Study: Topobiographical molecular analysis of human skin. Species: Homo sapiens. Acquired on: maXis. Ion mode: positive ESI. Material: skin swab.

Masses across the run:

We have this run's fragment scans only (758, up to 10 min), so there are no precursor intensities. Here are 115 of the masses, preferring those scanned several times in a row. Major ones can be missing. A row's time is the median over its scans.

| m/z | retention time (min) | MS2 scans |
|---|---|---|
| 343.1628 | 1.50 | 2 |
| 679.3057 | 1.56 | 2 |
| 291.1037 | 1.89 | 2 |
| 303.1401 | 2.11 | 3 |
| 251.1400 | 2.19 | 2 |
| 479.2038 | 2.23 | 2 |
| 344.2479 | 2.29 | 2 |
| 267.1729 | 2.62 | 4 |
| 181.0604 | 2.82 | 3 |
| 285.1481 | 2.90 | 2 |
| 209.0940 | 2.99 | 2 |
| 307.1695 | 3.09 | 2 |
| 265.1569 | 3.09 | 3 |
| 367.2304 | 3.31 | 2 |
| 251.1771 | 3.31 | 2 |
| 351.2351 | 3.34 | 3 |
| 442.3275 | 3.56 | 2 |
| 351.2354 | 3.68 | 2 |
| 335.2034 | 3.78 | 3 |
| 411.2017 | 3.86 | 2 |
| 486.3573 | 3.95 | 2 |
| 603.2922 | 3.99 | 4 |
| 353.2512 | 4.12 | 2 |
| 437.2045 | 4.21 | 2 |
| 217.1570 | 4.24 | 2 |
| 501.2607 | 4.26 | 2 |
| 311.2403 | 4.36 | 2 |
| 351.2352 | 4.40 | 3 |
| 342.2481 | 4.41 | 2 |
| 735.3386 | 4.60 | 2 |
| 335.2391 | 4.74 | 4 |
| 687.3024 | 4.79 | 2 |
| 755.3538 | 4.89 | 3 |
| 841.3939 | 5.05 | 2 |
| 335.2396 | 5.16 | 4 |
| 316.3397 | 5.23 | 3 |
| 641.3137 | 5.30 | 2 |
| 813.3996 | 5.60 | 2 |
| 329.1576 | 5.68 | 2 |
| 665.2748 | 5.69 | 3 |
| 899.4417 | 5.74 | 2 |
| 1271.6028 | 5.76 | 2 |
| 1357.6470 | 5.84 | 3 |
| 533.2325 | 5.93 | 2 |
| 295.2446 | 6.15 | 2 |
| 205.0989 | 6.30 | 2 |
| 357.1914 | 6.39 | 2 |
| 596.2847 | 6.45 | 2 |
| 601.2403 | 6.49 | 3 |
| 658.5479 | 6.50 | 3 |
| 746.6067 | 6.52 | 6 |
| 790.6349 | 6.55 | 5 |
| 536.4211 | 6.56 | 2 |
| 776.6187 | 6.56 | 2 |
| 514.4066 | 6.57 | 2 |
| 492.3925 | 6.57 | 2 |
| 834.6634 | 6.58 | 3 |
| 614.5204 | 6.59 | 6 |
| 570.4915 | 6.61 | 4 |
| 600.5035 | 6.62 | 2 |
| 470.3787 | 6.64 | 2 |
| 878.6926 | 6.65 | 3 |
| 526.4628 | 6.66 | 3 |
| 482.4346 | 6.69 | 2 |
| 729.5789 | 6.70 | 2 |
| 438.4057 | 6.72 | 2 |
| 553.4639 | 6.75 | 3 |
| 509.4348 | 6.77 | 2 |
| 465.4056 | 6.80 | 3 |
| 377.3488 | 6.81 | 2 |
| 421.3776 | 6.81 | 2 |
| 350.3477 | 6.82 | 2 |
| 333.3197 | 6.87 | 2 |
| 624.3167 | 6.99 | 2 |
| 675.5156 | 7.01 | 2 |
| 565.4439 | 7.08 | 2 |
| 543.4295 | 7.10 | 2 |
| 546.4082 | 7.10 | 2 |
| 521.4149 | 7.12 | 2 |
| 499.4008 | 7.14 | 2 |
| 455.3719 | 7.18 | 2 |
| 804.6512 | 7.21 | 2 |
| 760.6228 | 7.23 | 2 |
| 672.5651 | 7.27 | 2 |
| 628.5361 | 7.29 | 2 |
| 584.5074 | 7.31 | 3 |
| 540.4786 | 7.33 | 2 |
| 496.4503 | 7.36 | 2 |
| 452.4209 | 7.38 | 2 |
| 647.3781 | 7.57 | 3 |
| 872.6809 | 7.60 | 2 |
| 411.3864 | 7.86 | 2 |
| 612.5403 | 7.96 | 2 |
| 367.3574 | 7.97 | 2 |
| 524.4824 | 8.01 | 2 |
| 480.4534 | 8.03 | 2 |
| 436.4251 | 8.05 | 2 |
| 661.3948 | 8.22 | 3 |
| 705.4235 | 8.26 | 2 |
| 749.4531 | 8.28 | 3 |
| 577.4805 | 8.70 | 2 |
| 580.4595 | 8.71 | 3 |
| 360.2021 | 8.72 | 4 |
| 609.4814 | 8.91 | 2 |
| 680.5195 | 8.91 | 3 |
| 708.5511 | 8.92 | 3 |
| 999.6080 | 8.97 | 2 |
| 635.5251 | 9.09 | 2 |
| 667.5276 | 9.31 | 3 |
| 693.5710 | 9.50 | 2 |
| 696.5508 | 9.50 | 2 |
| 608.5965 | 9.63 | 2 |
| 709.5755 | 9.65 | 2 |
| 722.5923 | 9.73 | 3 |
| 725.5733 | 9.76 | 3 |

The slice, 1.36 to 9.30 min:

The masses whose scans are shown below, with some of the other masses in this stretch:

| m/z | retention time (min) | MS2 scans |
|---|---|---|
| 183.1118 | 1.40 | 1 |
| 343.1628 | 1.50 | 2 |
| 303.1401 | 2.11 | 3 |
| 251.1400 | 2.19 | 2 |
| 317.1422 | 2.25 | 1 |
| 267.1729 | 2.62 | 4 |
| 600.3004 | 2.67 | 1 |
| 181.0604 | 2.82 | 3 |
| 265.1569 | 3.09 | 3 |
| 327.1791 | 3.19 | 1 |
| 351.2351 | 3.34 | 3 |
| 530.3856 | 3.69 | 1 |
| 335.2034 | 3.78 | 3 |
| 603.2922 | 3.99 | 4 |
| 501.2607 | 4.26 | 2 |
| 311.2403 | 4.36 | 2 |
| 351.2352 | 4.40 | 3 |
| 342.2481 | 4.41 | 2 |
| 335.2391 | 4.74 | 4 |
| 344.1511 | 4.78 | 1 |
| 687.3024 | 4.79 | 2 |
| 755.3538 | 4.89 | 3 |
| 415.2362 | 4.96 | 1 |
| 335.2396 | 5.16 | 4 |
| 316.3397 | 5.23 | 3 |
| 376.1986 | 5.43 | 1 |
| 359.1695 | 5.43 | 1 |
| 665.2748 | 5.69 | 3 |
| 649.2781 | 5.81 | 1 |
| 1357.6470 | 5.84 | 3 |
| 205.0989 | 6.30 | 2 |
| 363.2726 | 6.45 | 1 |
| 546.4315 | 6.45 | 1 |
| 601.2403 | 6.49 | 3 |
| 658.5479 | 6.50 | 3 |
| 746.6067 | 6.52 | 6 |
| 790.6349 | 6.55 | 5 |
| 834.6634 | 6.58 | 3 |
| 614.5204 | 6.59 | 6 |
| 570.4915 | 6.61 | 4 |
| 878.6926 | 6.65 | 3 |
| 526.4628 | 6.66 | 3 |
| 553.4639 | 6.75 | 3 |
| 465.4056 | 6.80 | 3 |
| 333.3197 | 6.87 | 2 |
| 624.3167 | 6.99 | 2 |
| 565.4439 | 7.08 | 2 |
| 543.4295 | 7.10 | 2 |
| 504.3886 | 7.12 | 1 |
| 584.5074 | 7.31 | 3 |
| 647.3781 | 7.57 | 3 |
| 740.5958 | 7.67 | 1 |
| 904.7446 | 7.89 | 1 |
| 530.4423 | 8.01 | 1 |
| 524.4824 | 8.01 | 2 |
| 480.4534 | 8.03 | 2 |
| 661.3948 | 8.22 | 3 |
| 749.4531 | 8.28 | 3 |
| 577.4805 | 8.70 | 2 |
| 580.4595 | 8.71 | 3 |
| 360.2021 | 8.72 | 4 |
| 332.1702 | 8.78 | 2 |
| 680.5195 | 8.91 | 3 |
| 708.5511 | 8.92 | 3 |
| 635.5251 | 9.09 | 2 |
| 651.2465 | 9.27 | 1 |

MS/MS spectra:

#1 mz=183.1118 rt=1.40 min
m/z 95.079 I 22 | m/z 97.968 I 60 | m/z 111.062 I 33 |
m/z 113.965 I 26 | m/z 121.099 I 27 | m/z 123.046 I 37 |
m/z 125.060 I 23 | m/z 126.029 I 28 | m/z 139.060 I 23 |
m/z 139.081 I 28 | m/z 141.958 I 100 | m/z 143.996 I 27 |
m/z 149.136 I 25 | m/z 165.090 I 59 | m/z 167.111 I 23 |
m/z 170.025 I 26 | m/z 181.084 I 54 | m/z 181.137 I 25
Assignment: Tentative composition C9H15N2O2+. Possibly formed in the source.

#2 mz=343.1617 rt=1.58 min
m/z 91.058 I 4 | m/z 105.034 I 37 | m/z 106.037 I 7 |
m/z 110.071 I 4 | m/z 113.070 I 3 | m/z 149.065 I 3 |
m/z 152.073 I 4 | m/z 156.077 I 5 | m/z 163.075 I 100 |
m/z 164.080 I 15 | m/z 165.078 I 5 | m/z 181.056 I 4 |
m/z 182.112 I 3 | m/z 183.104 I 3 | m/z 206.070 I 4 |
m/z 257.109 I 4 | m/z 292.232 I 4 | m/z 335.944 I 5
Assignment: Tentative composition C19H23N2O4+. A better scan would help confirm this.
Fragment ions: 257.109 C18H13N2+ | 163.075 C10H11O2+ | 105.034 C7H5O+

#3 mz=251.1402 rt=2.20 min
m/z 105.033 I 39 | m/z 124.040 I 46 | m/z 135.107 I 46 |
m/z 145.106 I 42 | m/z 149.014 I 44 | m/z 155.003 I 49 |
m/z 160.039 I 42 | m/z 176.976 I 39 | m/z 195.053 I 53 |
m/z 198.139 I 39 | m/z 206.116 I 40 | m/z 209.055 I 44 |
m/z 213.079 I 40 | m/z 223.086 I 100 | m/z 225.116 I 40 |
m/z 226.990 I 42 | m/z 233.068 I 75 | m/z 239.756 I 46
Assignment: Tentative composition C13H19N2O3+. A better scan would help confirm this.

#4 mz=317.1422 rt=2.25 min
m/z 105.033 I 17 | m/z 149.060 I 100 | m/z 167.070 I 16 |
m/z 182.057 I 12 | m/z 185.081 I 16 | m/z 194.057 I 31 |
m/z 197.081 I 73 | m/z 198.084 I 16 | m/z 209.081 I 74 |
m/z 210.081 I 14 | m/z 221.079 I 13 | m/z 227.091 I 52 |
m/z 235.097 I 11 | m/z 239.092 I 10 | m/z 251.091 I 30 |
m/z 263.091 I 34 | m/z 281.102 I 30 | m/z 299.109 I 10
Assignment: Likely calcium adduct ion: CaC15H26O3Na+.

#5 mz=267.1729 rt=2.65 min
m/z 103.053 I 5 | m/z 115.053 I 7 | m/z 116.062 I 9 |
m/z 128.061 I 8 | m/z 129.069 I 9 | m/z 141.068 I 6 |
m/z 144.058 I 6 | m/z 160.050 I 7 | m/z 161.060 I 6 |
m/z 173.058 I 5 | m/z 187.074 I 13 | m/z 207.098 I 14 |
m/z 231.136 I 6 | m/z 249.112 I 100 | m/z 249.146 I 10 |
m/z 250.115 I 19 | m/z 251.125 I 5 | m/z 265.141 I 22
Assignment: Likely calcium adduct ion: CaC13H27N2O+.

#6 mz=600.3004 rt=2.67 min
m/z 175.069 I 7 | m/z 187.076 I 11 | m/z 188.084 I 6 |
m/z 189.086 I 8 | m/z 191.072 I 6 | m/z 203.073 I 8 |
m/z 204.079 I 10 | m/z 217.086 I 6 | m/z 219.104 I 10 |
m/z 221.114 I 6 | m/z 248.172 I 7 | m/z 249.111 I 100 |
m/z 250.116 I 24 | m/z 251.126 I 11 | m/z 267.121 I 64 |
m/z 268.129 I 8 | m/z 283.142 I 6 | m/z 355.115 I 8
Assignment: Tentative composition C29H46NO12+. A better scan would help confirm this.
Fragment ions: 267.121 C14H19O5+ | 251.126 C14H19O4+ | 249.111 C14H17O4+ | 221.114 C13H17O3+ | 217.086 C13H13O3+ | 204.079 C15H10N+ | 187.076 C12H11O2+

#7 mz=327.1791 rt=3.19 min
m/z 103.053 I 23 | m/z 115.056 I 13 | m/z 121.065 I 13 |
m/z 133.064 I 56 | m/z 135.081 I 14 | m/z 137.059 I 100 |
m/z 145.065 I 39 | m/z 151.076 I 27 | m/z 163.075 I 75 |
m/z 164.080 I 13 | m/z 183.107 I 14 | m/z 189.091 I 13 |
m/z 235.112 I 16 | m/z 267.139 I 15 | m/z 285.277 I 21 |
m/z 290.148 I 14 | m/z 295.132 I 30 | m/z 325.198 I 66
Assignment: Tentative composition C17H27O6+. The call may need more than this one scan.
Fragment ions: 163.075 C10H11O2+ | 151.076 C9H11O2+ | 145.065 C10H9O+ | 137.059 C8H9O2+ | 135.081 C9H11O+ | 133.064 C9H9O+ | 121.065 C8H9O+ | 103.053 C8H7+

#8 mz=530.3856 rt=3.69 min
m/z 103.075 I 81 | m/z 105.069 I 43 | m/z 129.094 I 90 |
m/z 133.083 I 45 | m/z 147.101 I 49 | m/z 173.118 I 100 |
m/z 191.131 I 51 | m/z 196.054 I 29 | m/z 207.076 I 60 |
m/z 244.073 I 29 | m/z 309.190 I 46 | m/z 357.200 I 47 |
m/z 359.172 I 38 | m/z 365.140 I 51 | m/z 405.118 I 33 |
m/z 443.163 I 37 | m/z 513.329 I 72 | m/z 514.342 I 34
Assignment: Tentative composition C32H52NO5+.

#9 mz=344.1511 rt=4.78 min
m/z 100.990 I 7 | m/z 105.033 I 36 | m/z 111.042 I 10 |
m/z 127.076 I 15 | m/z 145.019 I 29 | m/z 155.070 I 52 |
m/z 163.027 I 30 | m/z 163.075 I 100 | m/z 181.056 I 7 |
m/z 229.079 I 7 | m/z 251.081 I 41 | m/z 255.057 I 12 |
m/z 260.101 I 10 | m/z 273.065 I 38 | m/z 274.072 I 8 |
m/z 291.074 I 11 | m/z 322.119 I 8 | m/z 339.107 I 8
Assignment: C19H22NO5+; most likely C19H21NO5 as [M+H]+. No structure assigned. A better scan would help confirm this.
Fragment ions: 274.072 C14H12NO5+ (loss of C5H10) | 163.075 C10H11O2+ | 155.070 C8H11O3+ | 127.076 C7H11O2+ | 111.042 C6H7O2+ | 105.033 C7H5O+

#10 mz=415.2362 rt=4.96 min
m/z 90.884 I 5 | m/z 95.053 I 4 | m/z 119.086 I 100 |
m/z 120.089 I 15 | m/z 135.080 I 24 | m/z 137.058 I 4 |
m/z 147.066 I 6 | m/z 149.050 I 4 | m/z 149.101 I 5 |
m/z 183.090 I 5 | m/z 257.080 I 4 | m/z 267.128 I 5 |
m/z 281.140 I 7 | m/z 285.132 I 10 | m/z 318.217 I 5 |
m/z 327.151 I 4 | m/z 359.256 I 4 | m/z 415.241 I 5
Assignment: Tentative composition C27H31N2O2+. A better scan would help confirm this.
Fragment ions: 327.151 C22H19N2O+ (loss of C5H12O) | 318.217 C23H28N+ (loss of C4H3NO2) | 183.090 C12H11N2+ | 137.058 C8H9O2+ | 135.080 C9H11O+ | 119.086 C9H11+

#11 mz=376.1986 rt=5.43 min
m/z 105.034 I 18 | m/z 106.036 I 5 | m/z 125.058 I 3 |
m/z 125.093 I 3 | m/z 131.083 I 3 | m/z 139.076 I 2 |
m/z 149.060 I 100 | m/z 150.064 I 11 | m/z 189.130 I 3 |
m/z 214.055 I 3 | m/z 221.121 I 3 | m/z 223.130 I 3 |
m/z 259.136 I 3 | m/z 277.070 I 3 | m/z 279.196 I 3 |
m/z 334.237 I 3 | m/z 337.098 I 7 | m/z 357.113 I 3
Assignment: C17H30NO8+; most likely C17H26O8 as [M+NH4]+. No structure assigned. Class: Benzene and substituted derivatives.
Fragment ions: 149.060 C9H9O2+ | 105.034 C7H5O+
Candidates for C17H26O8 [M+NH4]+, with the chance of each: O=C(OCCOCCOCCOCCOCCOO)c1ccccc1 (in silico) (0.11) | something else (0.89)

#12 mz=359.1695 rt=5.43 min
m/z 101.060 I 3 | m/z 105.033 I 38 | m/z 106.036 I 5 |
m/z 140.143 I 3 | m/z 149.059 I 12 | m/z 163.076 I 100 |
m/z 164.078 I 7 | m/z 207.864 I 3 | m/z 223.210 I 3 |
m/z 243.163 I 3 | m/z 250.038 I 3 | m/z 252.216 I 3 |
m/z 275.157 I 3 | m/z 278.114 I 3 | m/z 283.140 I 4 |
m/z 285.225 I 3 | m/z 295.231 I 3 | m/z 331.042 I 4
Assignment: Comes out with scan 11, and the two masses fit one molecule, C17H26O8, as [M+NH4]+ there and [M+H]+ here. So this ion is probably C17H27O8+.
Fragment ions: 163.076 C10H11O2+ | 149.059 C9H9O2+ | 105.033 C7H5O+

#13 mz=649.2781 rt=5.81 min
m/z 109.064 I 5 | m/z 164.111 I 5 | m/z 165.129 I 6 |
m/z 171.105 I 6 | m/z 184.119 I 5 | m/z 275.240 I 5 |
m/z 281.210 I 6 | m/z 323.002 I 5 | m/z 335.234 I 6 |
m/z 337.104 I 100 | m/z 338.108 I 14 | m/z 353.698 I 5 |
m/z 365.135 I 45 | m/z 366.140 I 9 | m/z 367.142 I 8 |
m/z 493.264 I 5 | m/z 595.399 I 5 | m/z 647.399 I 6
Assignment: Tentative composition C40H41O8+. Another ion of the same compound would help confirm this.
Fragment ions: 365.135 C22H21O5+ | 337.104 C20H17O5+ | 335.234 C24H31O+ | 281.210 C17H29O3+ | 109.064 C7H9O+

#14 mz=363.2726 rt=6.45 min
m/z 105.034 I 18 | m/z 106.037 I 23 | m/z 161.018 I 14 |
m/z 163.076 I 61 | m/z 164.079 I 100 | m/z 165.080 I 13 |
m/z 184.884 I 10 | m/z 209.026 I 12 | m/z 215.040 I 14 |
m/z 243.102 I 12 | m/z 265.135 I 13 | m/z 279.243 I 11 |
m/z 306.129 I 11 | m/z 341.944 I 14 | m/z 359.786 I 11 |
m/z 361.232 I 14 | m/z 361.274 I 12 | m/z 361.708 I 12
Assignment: Tentative composition C19H39O6+. Another ion of the same compound would help confirm this. Much of the strong signal is not assigned to this ion.

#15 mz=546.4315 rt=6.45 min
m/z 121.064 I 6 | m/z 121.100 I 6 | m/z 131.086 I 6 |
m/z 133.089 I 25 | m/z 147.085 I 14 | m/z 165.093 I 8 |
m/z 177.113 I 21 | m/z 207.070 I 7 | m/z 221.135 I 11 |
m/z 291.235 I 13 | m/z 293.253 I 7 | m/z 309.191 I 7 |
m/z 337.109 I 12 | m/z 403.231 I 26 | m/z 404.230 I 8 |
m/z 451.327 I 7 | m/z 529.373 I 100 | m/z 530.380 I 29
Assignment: Tentative composition C30H60NO7+. A better scan would help confirm this. Much of the strong signal is not assigned to this ion.

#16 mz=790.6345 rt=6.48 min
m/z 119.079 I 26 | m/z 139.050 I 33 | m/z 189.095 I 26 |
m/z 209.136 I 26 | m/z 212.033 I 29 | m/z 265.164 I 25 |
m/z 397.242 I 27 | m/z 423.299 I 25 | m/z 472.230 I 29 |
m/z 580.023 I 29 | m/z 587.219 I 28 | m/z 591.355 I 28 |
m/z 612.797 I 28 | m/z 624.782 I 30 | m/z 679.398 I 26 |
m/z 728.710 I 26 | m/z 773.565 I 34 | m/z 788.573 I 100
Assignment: Tentative composition C44H89NO8P+. A better scan would help confirm this.

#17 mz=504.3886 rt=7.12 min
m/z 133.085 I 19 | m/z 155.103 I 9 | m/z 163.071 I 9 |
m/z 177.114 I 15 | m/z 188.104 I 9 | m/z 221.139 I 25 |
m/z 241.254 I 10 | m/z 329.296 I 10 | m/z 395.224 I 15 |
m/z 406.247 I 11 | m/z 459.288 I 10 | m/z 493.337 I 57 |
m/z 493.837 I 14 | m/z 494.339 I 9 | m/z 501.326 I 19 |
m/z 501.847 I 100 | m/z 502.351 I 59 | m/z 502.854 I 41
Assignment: Tentative composition C25H55NNaO7+. Another ion of the same compound would help confirm this. Much of the strong signal is not assigned to this ion.

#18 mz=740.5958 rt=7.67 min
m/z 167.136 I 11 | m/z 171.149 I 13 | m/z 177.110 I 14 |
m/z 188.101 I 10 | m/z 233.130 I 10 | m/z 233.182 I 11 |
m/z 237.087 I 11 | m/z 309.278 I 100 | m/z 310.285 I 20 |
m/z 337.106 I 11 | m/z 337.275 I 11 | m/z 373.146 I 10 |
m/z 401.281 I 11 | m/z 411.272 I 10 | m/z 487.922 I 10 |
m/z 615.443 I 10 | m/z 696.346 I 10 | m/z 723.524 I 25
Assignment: Tentative composition C43H83NO6P+. Another ion of the same compound would help confirm this.
Fragment ions: 309.278 C20H37O2+

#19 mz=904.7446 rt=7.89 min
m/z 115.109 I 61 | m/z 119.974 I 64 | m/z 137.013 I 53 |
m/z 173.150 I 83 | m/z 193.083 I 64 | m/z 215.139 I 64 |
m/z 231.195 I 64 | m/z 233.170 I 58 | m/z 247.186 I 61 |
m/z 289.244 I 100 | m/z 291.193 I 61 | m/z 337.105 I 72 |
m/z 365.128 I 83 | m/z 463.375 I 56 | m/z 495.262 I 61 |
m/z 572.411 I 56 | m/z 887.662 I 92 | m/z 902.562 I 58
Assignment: Tentative composition C58H98NO6+. A better scan would help confirm this.

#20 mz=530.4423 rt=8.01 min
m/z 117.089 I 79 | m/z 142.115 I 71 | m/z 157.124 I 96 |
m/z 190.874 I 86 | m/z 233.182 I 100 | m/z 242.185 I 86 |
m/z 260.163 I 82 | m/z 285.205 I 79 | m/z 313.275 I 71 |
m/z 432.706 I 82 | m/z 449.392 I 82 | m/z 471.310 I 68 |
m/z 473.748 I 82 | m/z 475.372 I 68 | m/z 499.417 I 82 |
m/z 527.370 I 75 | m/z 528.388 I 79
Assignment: Tentative composition C30H60NO6+.

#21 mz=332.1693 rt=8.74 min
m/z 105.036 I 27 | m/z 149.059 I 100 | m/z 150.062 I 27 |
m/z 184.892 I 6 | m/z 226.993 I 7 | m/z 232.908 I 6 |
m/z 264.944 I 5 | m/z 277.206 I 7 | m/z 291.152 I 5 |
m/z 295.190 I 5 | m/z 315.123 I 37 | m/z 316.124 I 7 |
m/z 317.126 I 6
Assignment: Tentative composition C15H26NO7+. The call may need more than this one scan.
Fragment ions: 149.059 C9H9O2+

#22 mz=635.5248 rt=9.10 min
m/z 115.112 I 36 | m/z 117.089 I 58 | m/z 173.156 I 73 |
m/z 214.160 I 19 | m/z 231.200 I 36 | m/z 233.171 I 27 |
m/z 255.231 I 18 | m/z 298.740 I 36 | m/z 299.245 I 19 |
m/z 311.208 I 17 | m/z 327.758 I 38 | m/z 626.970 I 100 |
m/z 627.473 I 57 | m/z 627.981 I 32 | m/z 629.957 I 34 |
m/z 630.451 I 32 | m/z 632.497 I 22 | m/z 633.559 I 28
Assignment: Tentative composition C39H71O6+. A better scan would help confirm this.

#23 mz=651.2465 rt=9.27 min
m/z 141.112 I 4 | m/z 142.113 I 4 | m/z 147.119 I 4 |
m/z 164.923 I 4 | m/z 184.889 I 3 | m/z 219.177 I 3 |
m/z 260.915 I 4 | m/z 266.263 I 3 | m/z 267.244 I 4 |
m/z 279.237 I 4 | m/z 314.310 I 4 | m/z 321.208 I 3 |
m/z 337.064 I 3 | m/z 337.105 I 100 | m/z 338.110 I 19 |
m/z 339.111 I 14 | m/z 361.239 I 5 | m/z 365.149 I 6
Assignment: Tentative composition C32H46Cl2NaO8+. Another ion of the same compound would help confirm this.

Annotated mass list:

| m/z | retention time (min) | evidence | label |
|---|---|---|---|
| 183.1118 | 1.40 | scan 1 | tentatively C9H15N2O2+ |
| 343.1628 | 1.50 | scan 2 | tentatively C19H23N2O4+ |
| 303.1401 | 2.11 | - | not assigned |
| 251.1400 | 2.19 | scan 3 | tentatively C13H19N2O3+ |
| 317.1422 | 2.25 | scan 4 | probably a calcium adduct ion |
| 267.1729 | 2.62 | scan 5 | probably a calcium adduct ion |
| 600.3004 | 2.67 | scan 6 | tentatively C29H46NO12+ |
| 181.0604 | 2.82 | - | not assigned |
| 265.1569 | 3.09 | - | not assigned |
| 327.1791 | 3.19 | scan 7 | tentatively C17H27O6+ |
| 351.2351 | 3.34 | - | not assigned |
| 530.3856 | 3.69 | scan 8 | tentatively C32H52NO5+, in a PEG-type series, so probably a contaminant |
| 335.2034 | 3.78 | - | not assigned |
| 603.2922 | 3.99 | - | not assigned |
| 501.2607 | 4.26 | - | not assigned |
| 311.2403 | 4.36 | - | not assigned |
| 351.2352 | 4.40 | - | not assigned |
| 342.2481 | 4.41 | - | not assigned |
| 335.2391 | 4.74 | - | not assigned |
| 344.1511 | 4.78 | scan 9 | probably C19H21NO5 [M+H]+ |
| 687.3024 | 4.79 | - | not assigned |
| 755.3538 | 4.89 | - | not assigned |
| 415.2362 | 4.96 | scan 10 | tentatively C27H31N2O2+ |
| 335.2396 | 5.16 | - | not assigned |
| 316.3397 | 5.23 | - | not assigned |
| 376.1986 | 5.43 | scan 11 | probably C17H26O8 [M+NH4]+ |
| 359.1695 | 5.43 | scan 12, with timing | probably [M+H]+ of the molecule that gives 376.1986 (C17H26O8) |
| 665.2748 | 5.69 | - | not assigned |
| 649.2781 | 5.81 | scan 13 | tentatively C40H41O8+ |
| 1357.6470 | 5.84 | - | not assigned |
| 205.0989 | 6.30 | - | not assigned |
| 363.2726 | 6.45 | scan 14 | tentatively C19H39O6+ (the spectrum may be mixed) |
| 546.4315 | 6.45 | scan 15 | tentatively C30H60NO7+ (the spectrum may be mixed), in a PEG-type series, so probably a contaminant |
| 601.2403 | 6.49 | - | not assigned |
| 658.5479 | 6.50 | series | probably a PEG-type polymer or detergent, one of a series with steps of C2H4O |
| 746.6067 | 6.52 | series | probably a PEG-type polymer or detergent, one of a series with steps of C2H4O |
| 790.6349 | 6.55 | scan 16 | tentatively C44H89NO8P+, in a PEG-type series, so probably a contaminant |
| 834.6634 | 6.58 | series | probably a PEG-type polymer or detergent, one of a series with steps of C2H4O |
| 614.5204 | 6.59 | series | probably a PEG-type polymer or detergent, one of a series with steps of C2H4O |
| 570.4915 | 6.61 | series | probably a PEG-type polymer or detergent, one of a series with steps of C2H4O |
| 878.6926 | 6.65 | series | probably a PEG-type polymer or detergent, one of a series with steps of C2H4O |
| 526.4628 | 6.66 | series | probably a PEG-type polymer or detergent, one of a series with steps of C2H4O |
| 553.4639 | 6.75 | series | probably a PEG-type polymer or detergent, one of a series with steps of C2H4O |
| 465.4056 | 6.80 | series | probably a PEG-type polymer or detergent, one of a series with steps of C2H4O |
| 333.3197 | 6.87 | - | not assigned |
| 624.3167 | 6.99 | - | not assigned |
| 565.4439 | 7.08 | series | probably a PEG-type polymer or detergent, one of a series with steps of C2H4O |
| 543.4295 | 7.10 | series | probably a PEG-type polymer or detergent, one of a series with steps of C2H4O |
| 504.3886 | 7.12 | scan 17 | tentatively C25H55NNaO7+ (the spectrum may be mixed) |
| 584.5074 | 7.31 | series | probably a PEG-type polymer or detergent, one of a series with steps of C2H4O |
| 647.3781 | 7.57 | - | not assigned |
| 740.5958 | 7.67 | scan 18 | tentatively C43H83NO6P+ |
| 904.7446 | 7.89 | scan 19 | tentatively C58H98NO6+ |
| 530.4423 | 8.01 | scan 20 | tentatively C30H60NO6+ |
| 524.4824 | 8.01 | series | probably a PEG-type polymer or detergent, one of a series with steps of C2H4O |
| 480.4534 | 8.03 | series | probably a PEG-type polymer or detergent, one of a series with steps of C2H4O |
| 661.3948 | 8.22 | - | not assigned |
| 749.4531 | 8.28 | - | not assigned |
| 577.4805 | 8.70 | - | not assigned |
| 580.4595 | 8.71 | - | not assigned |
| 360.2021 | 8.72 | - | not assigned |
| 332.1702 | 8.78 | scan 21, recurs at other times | tentatively C15H26NO7+ (perhaps background, or a peak's tail) |
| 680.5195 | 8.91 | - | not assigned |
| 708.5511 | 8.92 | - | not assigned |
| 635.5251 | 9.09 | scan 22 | tentatively C39H71O6+ |
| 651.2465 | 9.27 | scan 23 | tentatively C32H46Cl2NaO8+ |

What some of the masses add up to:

- At 5.43 min, 2 masses probably come from one molecule, C17H26O8: 376.1986 [M+NH4]+ and 359.1695 [M+H]+.